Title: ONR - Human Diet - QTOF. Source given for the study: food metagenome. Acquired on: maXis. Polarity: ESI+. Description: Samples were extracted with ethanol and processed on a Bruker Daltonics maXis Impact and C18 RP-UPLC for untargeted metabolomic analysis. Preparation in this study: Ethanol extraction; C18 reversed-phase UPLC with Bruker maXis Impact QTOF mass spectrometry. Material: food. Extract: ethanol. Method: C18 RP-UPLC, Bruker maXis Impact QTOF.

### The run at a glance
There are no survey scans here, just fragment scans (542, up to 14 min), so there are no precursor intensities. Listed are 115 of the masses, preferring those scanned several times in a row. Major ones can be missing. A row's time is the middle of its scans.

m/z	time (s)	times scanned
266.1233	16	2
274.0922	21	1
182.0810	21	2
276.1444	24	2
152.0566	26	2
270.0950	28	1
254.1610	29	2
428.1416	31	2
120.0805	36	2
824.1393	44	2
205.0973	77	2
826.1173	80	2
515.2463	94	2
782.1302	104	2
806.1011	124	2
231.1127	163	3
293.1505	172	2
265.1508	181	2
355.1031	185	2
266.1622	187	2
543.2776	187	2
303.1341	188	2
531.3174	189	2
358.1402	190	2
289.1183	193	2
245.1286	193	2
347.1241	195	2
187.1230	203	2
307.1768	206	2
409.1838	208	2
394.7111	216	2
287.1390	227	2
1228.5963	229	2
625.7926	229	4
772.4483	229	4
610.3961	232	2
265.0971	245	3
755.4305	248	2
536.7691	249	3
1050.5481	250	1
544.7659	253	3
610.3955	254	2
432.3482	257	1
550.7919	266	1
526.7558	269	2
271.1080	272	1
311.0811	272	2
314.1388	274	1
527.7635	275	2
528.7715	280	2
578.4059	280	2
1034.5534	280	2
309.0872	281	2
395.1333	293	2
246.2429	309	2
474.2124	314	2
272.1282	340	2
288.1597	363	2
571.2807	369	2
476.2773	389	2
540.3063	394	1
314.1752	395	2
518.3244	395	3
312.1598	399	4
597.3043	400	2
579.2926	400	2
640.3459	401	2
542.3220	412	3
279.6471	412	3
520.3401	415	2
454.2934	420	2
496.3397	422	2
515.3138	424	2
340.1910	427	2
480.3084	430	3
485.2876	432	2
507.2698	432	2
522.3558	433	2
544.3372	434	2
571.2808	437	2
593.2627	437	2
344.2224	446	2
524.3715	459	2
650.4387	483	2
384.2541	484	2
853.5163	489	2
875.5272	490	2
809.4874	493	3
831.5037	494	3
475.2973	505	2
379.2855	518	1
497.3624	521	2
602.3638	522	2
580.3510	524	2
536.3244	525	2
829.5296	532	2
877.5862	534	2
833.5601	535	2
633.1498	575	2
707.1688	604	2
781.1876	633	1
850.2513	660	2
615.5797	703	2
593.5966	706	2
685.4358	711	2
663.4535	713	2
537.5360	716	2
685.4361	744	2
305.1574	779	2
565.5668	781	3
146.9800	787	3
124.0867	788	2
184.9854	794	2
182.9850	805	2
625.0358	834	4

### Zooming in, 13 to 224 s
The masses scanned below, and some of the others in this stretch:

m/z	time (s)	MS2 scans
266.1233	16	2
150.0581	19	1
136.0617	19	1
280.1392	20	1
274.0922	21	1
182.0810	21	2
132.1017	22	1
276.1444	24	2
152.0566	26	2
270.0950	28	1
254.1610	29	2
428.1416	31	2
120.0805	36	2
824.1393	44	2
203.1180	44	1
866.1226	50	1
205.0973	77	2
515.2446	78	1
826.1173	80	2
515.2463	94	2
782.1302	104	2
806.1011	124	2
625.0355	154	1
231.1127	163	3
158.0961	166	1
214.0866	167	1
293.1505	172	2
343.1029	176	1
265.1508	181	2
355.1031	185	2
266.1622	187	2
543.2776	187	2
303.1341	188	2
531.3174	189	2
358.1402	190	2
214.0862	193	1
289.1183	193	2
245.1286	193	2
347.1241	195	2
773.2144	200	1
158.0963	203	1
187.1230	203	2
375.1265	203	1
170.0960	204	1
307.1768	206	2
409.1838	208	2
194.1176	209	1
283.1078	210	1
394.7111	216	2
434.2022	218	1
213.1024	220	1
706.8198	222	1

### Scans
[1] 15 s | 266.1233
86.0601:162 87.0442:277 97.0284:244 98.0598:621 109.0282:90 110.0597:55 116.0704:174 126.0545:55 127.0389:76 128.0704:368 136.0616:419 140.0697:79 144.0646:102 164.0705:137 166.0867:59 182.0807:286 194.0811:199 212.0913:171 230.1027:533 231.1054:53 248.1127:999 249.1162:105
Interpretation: C10H20NO7+; most likely C10H19NO7 as [M+H]+. No structure assigned.
Peaks:
248.1127: C10H18NO6+
230.1027: C10H16NO5+
212.0913: C10H14NO4+
194.0811: C10H12NO3+
182.0807: C9H12NO3+
166.0867: C9H12NO2+
164.0705: C9H10NO2+
144.0646: C6H10NO3+
140.0697: C7H10NO2+
128.0704: C6H10NO2+
127.0389: C6H7O3+
126.0545: C6H8NO2+
116.0704: C5H10NO2+
110.0597: C6H8NO+
109.0282: C6H5O2+
98.0598: C5H8NO+
97.0284: C5H5O2+
87.0442: C4H7O2+
86.0601: C4H8NO+
Candidates for C10H19NO7 [M+H]+, with the chance of each:
1-[(3-carboxypropyl)amino]-1-deoxy-fructofuranose, O=C(O)CCCNCC1(O)OC(CO)C(O)C1O: 0.19
O=C(O)CCCNCC1(O)OCC(O)C(O)C1O: 0.07
O=CC(NCCCC(=O)O)C(O)C(O)C(O)CO (in silico): 0.04
O=C(O)CCCNC1C(O)OC(CO)C(O)C1O: 0.04
other: 0.66

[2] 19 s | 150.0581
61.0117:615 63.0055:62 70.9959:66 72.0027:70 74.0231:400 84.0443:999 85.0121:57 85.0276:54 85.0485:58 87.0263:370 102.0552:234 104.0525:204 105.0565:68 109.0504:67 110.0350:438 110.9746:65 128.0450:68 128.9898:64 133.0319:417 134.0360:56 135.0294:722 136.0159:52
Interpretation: The ion is C5H12NO2S+. Class: Carboxylic acids and derivatives.
Peaks:
133.0319: C5H9O2S+
104.0525: C4H10NS+
102.0552: C4H8NO2+
87.0263: C4H7S+
85.0276: C4H5O2+
84.0443: C4H6NO+
74.0231: C2H4NO2+

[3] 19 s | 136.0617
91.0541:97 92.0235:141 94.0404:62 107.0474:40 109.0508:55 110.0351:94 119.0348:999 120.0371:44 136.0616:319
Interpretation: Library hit: Adenine; C5H5N5; [M+H]+; Nc1ncnc2[nH]cnc12. Compound class: Organoheterocyclic compounds / Imidazopyrimidines.
Peaks:
136.0616: C5H6N5+ precursor
119.0348: C5H3N4+
109.0508: C4H5N4+
94.0404: C4H4N3+
92.0235: C4H2N3+

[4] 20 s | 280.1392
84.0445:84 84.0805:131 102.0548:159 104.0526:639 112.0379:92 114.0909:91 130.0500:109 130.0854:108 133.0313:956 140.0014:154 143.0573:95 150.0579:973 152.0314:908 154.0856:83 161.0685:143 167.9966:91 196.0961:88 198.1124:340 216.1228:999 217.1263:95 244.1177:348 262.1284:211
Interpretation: C11H22NO7+; most likely C11H21NO7 as [M+H]+. No structure assigned. Class: Carboxylic acids and derivatives.
Peaks:
262.1284: C11H20NO6+
244.1177: C11H18NO5+
216.1228: C10H18NO4+
198.1124: C10H16NO3+
196.0961: C10H14NO3+
154.0856: C8H12NO2+
130.0854: C6H12NO2+
130.0500: C5H8NO3+
114.0909: C6H12NO+
102.0548: C4H8NO2+
84.0805: C5H10N+
84.0445: C4H6NO+
Candidates for C11H21NO7 [M+H]+, with the chance of each:
CC(C)C(NCC(=O)C(O)C(O)C(O)CO)C(=O)O: 0.08
N-(1-Deoxy-1-fructosyl)valine, CC(C)C(NCC1(O)OC(CO)C(O)C1O)C(=O)O: 0.08
N-(1-deoxy-fructopyranos-1-yl)-valine betaine, CC(C)C(NCC1(O)OCC(O)C(O)C1O)C(=O)O: 0.06
CC(C)C(NC(C=O)C(O)C(O)C(O)CO)C(=O)O: 0.05
other: 0.73

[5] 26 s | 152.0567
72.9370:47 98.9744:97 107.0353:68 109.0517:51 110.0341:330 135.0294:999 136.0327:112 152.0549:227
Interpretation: The ion is C5H6N5O+.
Peaks:
152.0549: C5H6N5O+ precursor
135.0294: C5H3N4O+
110.0341: C4H4N3O+
107.0353: C4H3N4+

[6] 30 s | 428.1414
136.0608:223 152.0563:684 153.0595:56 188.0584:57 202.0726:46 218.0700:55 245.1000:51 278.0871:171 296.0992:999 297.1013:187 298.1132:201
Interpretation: C16H22N5O9+; most likely C16H21N5O9 as [M+H]+. No structure assigned. Class: Purine nucleosides.
Peaks:
296.0992: C11H14N5O5+
218.0700: C14H8N3+
202.0726: C9H8N5O+
152.0563: C5H6N5O+
Candidates for C16H21N5O9 [M+H]+, with the chance of each:
O=C1OC(CO)C(O)CC1Nc1nc2c(ncn2C2OC(CO)C(O)C2O)c(=O)[nH]1: 0.18
other: 0.82

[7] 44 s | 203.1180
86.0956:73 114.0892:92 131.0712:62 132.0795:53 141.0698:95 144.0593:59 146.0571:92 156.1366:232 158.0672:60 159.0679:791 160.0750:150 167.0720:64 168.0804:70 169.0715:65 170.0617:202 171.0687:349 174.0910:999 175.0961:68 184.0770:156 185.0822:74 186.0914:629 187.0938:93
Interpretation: C12H15N2O+; most likely C12H14N2O as [M+H]+. No structure assigned.
Peaks:
186.0914: C12H12NO+
174.0910: C11H12NO+
168.0804: C12H10N+
160.0750: C10H10NO+
159.0679: C10H9NO+•
141.0698: C11H9+
Candidates for C12H14N2O [M+H]+, with the chance of each:
1-methyl-2,3,4,9-tetrahydro-1H-pyrido[3,4-b]indol-6-ol, CC1NCCc2c1[nH]c1ccc(O)cc21: 0.24
Tetrahydroharmol, CC1NCCc2c1[nH]c1cc(O)ccc21: 0.13
1,2,3,4,5,6-hexahydroazepino[4,5-b]indol-10-ol, Oc1cccc2[nH]c3c(c12)CCNCC3: 0.03
other: 0.60

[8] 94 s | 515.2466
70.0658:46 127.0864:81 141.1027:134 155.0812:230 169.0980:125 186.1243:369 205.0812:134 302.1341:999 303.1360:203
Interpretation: C21H35N6O9+; most likely C21H34N6O9 as [M+H]+. No structure assigned. Class: Carboxylic acids and derivatives.
Peaks:
302.1341: C12H20N3O6+
205.0812: C7H13N2O5+
155.0812: C7H11N2O2+
141.1027: C7H13N2O+
127.0864: C6H11N2O+
70.0658: C4H8N+
Candidates for C21H34N6O9 [M+H]+, with the chance of each:
CC(C)C(NC(=O)C(N)CC(N)=O)C(=O)N1CCCC1C(=O)NCC(=O)NC(CCC(=O)O)C(=O)O (in silico): 0.21
other: 0.79

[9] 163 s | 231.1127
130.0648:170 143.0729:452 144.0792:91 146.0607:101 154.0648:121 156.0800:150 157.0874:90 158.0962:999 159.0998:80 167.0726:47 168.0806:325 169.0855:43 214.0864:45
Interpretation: [M+H]+, C13H14N2O2, CC1NC(C(=O)O)Cc2c1[nH]c1ccccc21, Tetrahydroharman-3-carboxylic acid [level 2] No standard was run, so an isomer is possible. Compound class: Alkaloids and derivatives > Harmala alkaloids.
Peaks:
214.0864: C13H12NO2+
168.0806: C12H10N+
158.0962: C11H12N+
156.0800: C11H10N+
154.0648: C11H8N+
146.0607: C9H8NO+
143.0729: C10H9N+•
130.0648: C9H8N+ indolylmethyl (quinolinium)

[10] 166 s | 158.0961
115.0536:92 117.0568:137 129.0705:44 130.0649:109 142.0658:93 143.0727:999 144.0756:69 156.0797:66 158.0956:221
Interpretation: The ion is C11H12N+. May be an in-source fragment.
Peaks:
158.0956: C11H12N+ precursor
143.0727: C10H9N+•
142.0658: C10H8N+
130.0649: C9H8N+
129.0705: C10H9+
117.0568: C8H7N+•
115.0536: C9H7+

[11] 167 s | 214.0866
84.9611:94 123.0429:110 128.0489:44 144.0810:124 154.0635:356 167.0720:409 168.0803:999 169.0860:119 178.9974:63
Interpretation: Comes out with scan 9, and the two masses fit one molecule, C13H14N2O2, as [M+H]+ there and [M+H-NH3]+ here. So this ion is probably C13H12NO2+.
Peaks:
168.0803: C12H10N+
167.0720: C12H9N+•
144.0810: C10H10N+
128.0489: C9H6N+
123.0429: C7H7O2+
Candidates for C13H11NO2 [M+H]+, with the chance of each:
5-(1H-indol-3-yl)penta-2,4-dienoic acid, O=C(O)C=CC=Cc1c[nH]c2ccccc12: 0.07
2-(3H-pyrrolo[1,2-a]indol-3-yl)acetic acid, O=C(O)CC1C=Cn2c1cc1ccccc12: 0.05
other: 0.88

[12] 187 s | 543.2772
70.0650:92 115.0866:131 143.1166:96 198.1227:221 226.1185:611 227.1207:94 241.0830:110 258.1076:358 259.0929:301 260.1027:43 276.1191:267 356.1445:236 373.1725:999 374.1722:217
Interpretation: C23H39N6O9+; most likely C23H38N6O9 as [M+H]+. No structure assigned.
Peaks:
373.1725: C17H27NO8+•
356.1445: C15H22N3O7+
276.1191: C10H18N3O6+
260.1027: C13H14N3O3+
258.1076: C10H16N3O5+
241.0830: C11H9N6O+
226.1185: C10H16N3O3+
198.1227: C9H16N3O2+
115.0866: C5H11N2O+
70.0650: C4H8N+
Candidates for C23H38N6O9 [M+H]+, with the chance of each:
CCC(C)C(NC(=O)CN)C(=O)N1CCCC1C(=O)NC(CCC(N)=O)C(=O)NC(CCC(=O)O)C(=O)O (in silico): 0.12
CC(C)CC(NC(=O)CN)C(=O)N1CCCC1C(=O)NC(CCC(N)=O)C(=O)NC(CCC(=O)O)C(=O)O (in silico): 0.09
other: 0.79

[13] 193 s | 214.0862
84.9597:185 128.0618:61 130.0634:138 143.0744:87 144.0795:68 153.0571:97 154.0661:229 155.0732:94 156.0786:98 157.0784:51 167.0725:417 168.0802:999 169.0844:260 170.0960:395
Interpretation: C13H12NO2+; most likely C13H11NO2 as [M+H]+. No structure assigned.
Peaks:
170.0960: C12H12N+
168.0802: C12H10N+
167.0725: C12H9N+•
Candidates for C13H11NO2 [M+H]+, with the chance of each:
5-(1H-indol-3-yl)penta-2,4-dienoic acid, O=C(O)C=CC=Cc1c[nH]c2ccccc12: 0.07
2-(3H-pyrrolo[1,2-a]indol-3-yl)acetic acid, O=C(O)CC1C=Cn2c1cc1ccccc12: 0.05
other: 0.88

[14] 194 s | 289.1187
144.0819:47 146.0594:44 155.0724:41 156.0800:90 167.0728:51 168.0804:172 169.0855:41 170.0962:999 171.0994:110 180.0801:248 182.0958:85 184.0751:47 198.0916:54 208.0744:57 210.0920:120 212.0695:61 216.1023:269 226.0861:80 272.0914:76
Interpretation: C15H17N2O4+; most likely C15H16N2O4 as [M+H]+. No structure assigned.
Peaks:
272.0914: C15H14NO4+
226.0861: C14H12NO2+
216.1023: C13H14NO2+
212.0695: C13H10NO2+
208.0744: C14H10NO+
198.0916: C13H12NO+
184.0751: C12H10NO+
182.0958: C13H12N+
180.0801: C13H10N+
170.0962: C12H12N+
168.0804: C12H10N+
156.0800: C11H10N+
146.0594: C9H8NO+
Candidates for C15H16N2O4 [M+H]+, with the chance of each:
O=C(O)CCC1NC(C(=O)O)Cc2c1[nH]c1ccccc21: 0.49
O=C(O)CCC1(C(=O)O)NCCc2c1[nH]c1ccccc21: 0.09
other: 0.42

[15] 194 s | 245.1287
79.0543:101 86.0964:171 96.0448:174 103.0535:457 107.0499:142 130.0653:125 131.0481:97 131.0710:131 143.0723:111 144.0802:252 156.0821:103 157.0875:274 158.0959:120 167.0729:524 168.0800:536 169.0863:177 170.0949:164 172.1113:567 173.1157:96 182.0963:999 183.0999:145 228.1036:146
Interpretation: C14H17N2O2+; most likely C14H16N2O2 as [M+H]+. No structure assigned.
Peaks:
182.0963: C13H12N+
172.1113: C12H14N+
168.0800: C12H10N+
167.0729: C12H9N+•
158.0959: C11H12N+
157.0875: C11H11N+•
144.0802: C10H10N+
143.0723: C10H9N+•
131.0481: C9H7O+
130.0653: C9H8N+
107.0499: C7H7O+
103.0535: C8H7+
96.0448: C5H6NO+
86.0964: C5H12N+
79.0543: C6H7+
Candidates for C14H16N2O2 [M+H]+, with the chance of each:
CC1(C)NC(C(=O)O)Cc2c1[nH]c1ccccc21: 0.36
CCC1NC(C(=O)O)Cc2c1[nH]c1ccccc21: 0.18
other: 0.46

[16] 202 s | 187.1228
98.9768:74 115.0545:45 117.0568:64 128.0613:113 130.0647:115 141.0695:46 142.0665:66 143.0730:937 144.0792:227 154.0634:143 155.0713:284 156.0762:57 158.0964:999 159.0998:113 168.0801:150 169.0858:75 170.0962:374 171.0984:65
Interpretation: [M+H]+ of C12H14N2; best candidate, uncertain: Tetrahydroharman, CC1NCCc2c1[nH]c1ccccc21.
Peaks:
170.0962: C12H12N+
158.0964: C11H12N+
143.0730: C10H9N+•
141.0695: C11H9+
130.0647: C9H8N+
128.0613: C10H8+•
115.0545: C9H7+
Candidates for C12H14N2 [M+H]+, with the chance of each:
Tetrahydroharman, CC1NCCc2c1[nH]c1ccccc21: 0.63
1-methyl-2,3,4,5-tetrahydro-1H-pyrido[4,3-b]indole, CC1NCCc2[nH]c3ccccc3c21: 0.06
other: 0.31

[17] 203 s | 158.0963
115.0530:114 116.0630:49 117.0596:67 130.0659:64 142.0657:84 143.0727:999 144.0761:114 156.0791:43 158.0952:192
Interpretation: The ion is C11H12N+. May be an in-source fragment.
Peaks:
158.0952: C11H12N+ precursor
143.0727: C10H9N+•
142.0657: C10H8N+
115.0530: C9H7+

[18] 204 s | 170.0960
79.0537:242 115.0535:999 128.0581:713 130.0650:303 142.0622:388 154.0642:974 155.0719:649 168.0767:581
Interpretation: Comes out with scan 16, and the two masses fit one molecule, C12H14N2, as [M+H]+ there and [M+H-NH3]+ here. That would make the ion C12H12N+.
Peaks:
155.0719: C11H9N+•
154.0642: C11H8N+
130.0650: C9H8N+
115.0535: C9H7+
79.0537: C6H7+

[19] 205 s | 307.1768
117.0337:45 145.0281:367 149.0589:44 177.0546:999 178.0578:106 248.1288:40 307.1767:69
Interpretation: C15H22N4O3, seen as [M+H]+. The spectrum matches Feruloyl agmatine, COc1cc(C=CC(=O)NCCCCN=C(N)N)ccc1O (MSI level 2). Stereochemistry is not determined. (Cinnamic acids and derivatives).
Peaks:
307.1767: C15H23N4O3+ precursor
177.0546: C10H9O3+ feruloyl acylium
149.0589: C9H9O2+ from *C=Cc1ccc(O)c(OC)c1
145.0281: C9H5O2+
117.0337: C8H5O+

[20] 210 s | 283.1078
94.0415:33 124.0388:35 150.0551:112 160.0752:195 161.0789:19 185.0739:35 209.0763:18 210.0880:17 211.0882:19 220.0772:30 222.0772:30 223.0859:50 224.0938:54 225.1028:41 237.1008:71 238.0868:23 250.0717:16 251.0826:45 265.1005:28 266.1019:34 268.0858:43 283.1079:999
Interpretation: The ion is C16H15N2O3+.
Peaks:
283.1079: C16H15N2O3+ precursor
238.0868: C15H12NO2+
225.1028: C14H13N2O+
224.0938: C14H12N2O+•
223.0859: C14H11N2O+
160.0752: C10H10NO+
150.0551: C8H8NO2+
124.0388: C6H6NO2+
94.0415: C6H6O+•

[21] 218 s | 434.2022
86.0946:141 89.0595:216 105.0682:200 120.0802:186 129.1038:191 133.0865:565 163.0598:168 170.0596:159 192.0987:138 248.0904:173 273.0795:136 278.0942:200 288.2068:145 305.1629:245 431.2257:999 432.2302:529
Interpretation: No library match. No formula scored well. Low-mass fragments fit 163.0598 C6H11O5+, 120.0802 C8H10N+, 89.0595 C4H9O2+. Commonly read as 163.0598 (hexose oxonium), 120.0802 (phenylalanine immonium), 89.0595 (polyethylene glycol unit), though other structures fit.

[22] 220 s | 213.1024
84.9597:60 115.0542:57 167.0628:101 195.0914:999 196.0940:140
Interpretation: C13H13N2O+; most likely C13H12N2O as [M+H]+. No structure assigned.
Peaks:
195.0914: C13H11N2+
115.0542: C9H7+
Candidates for C13H12N2O [M+H]+, with the chance of each:
Cordysinin C, CC(O)c1nccc2c1[nH]c1ccccc12: 0.24
2-(9H-beta-Carbolin-1-yl)ethanol, OCCc1nccc2c1[nH]c1ccccc12: 0.17
2-(1H-perimidin-2-yl)ethanol, OCCC1=Nc2cccc3cccc(c23)N1: 0.06
1-(1H-perimidin-2-yl)ethanol, CC(O)C1=Nc2cccc3cccc(c23)N1: 0.05
other: 0.48

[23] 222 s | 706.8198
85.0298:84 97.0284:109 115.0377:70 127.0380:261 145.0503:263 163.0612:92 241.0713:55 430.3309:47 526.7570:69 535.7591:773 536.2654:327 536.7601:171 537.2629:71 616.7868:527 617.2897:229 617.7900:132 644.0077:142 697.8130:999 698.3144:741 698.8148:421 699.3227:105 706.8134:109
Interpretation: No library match. No formula scored well. Low-mass fragments fit 145.0503 C7H5N4+, 97.0284 C5H5O2+.

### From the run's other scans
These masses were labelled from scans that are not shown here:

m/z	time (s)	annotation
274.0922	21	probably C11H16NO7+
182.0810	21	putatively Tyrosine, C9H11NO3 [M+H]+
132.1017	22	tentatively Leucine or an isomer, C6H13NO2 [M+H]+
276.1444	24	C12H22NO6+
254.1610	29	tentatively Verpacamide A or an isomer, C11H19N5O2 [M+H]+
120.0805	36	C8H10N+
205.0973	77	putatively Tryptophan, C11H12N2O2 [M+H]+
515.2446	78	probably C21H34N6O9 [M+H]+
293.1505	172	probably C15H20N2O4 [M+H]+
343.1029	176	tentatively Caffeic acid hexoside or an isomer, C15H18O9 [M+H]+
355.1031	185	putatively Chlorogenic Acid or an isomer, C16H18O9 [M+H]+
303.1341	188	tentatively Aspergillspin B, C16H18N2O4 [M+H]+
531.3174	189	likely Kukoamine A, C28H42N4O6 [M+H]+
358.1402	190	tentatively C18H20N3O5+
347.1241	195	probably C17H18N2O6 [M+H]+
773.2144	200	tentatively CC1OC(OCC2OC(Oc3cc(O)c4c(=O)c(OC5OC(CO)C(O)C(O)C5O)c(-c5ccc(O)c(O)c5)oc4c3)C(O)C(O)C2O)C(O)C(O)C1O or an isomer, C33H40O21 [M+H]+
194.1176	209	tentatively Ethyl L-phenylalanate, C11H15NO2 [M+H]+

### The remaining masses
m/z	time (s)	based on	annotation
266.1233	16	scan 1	probably C10H19NO7 [M+H]+
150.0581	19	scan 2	C5H12NO2S+
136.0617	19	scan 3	putatively Adenine, C5H5N5 [M+H]+
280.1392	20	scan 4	probably C11H21NO7 [M+H]+
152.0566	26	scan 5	C5H6N5O+
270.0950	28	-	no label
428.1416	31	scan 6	probably C16H21N5O9 [M+H]+
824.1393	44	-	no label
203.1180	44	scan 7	probably C12H14N2O [M+H]+
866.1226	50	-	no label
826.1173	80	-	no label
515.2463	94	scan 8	probably C21H34N6O9 [M+H]+
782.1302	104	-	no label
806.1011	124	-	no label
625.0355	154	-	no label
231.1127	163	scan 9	putatively Tetrahydroharman-3-carboxylic acid, C13H14N2O2 [M+H]+
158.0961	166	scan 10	C11H12N+
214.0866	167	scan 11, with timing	probably [M+H-NH3]+ of the molecule that gives 231.1127 (putatively Tetrahydroharman-3-carboxylic acid)
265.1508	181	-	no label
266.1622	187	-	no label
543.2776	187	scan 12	probably C23H38N6O9 [M+H]+
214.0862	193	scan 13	probably C13H11NO2 [M+H]+
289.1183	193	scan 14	probably C15H16N2O4 [M+H]+
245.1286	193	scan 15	probably C14H16N2O2 [M+H]+
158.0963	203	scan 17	probably C11H12N+
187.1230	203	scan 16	tentatively Tetrahydroharman, C12H14N2 [M+H]+
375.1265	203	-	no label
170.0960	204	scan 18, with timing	probably [M+H-NH3]+ of the molecule that gives 187.1230 (tentatively Tetrahydroharman)
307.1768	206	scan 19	putatively Feruloyl agmatine, C15H22N4O3 [M+H]+
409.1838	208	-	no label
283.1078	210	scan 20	C16H15N2O3+
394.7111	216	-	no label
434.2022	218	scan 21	no label
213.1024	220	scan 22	probably C13H12N2O [M+H]+
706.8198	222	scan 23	no label

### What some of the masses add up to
- At 163 s, 2 masses probably come from one molecule, putatively Tetrahydroharman-3-carboxylic acid (C13H14N2O2): 231.1127 [M+H]+ and 214.0866 [M+H-NH3]+.
- At 203 s, 2 masses probably come from one molecule, tentatively Tetrahydroharman (C12H14N2): 187.1230 [M+H]+ and 170.0960 [M+H-NH3]+.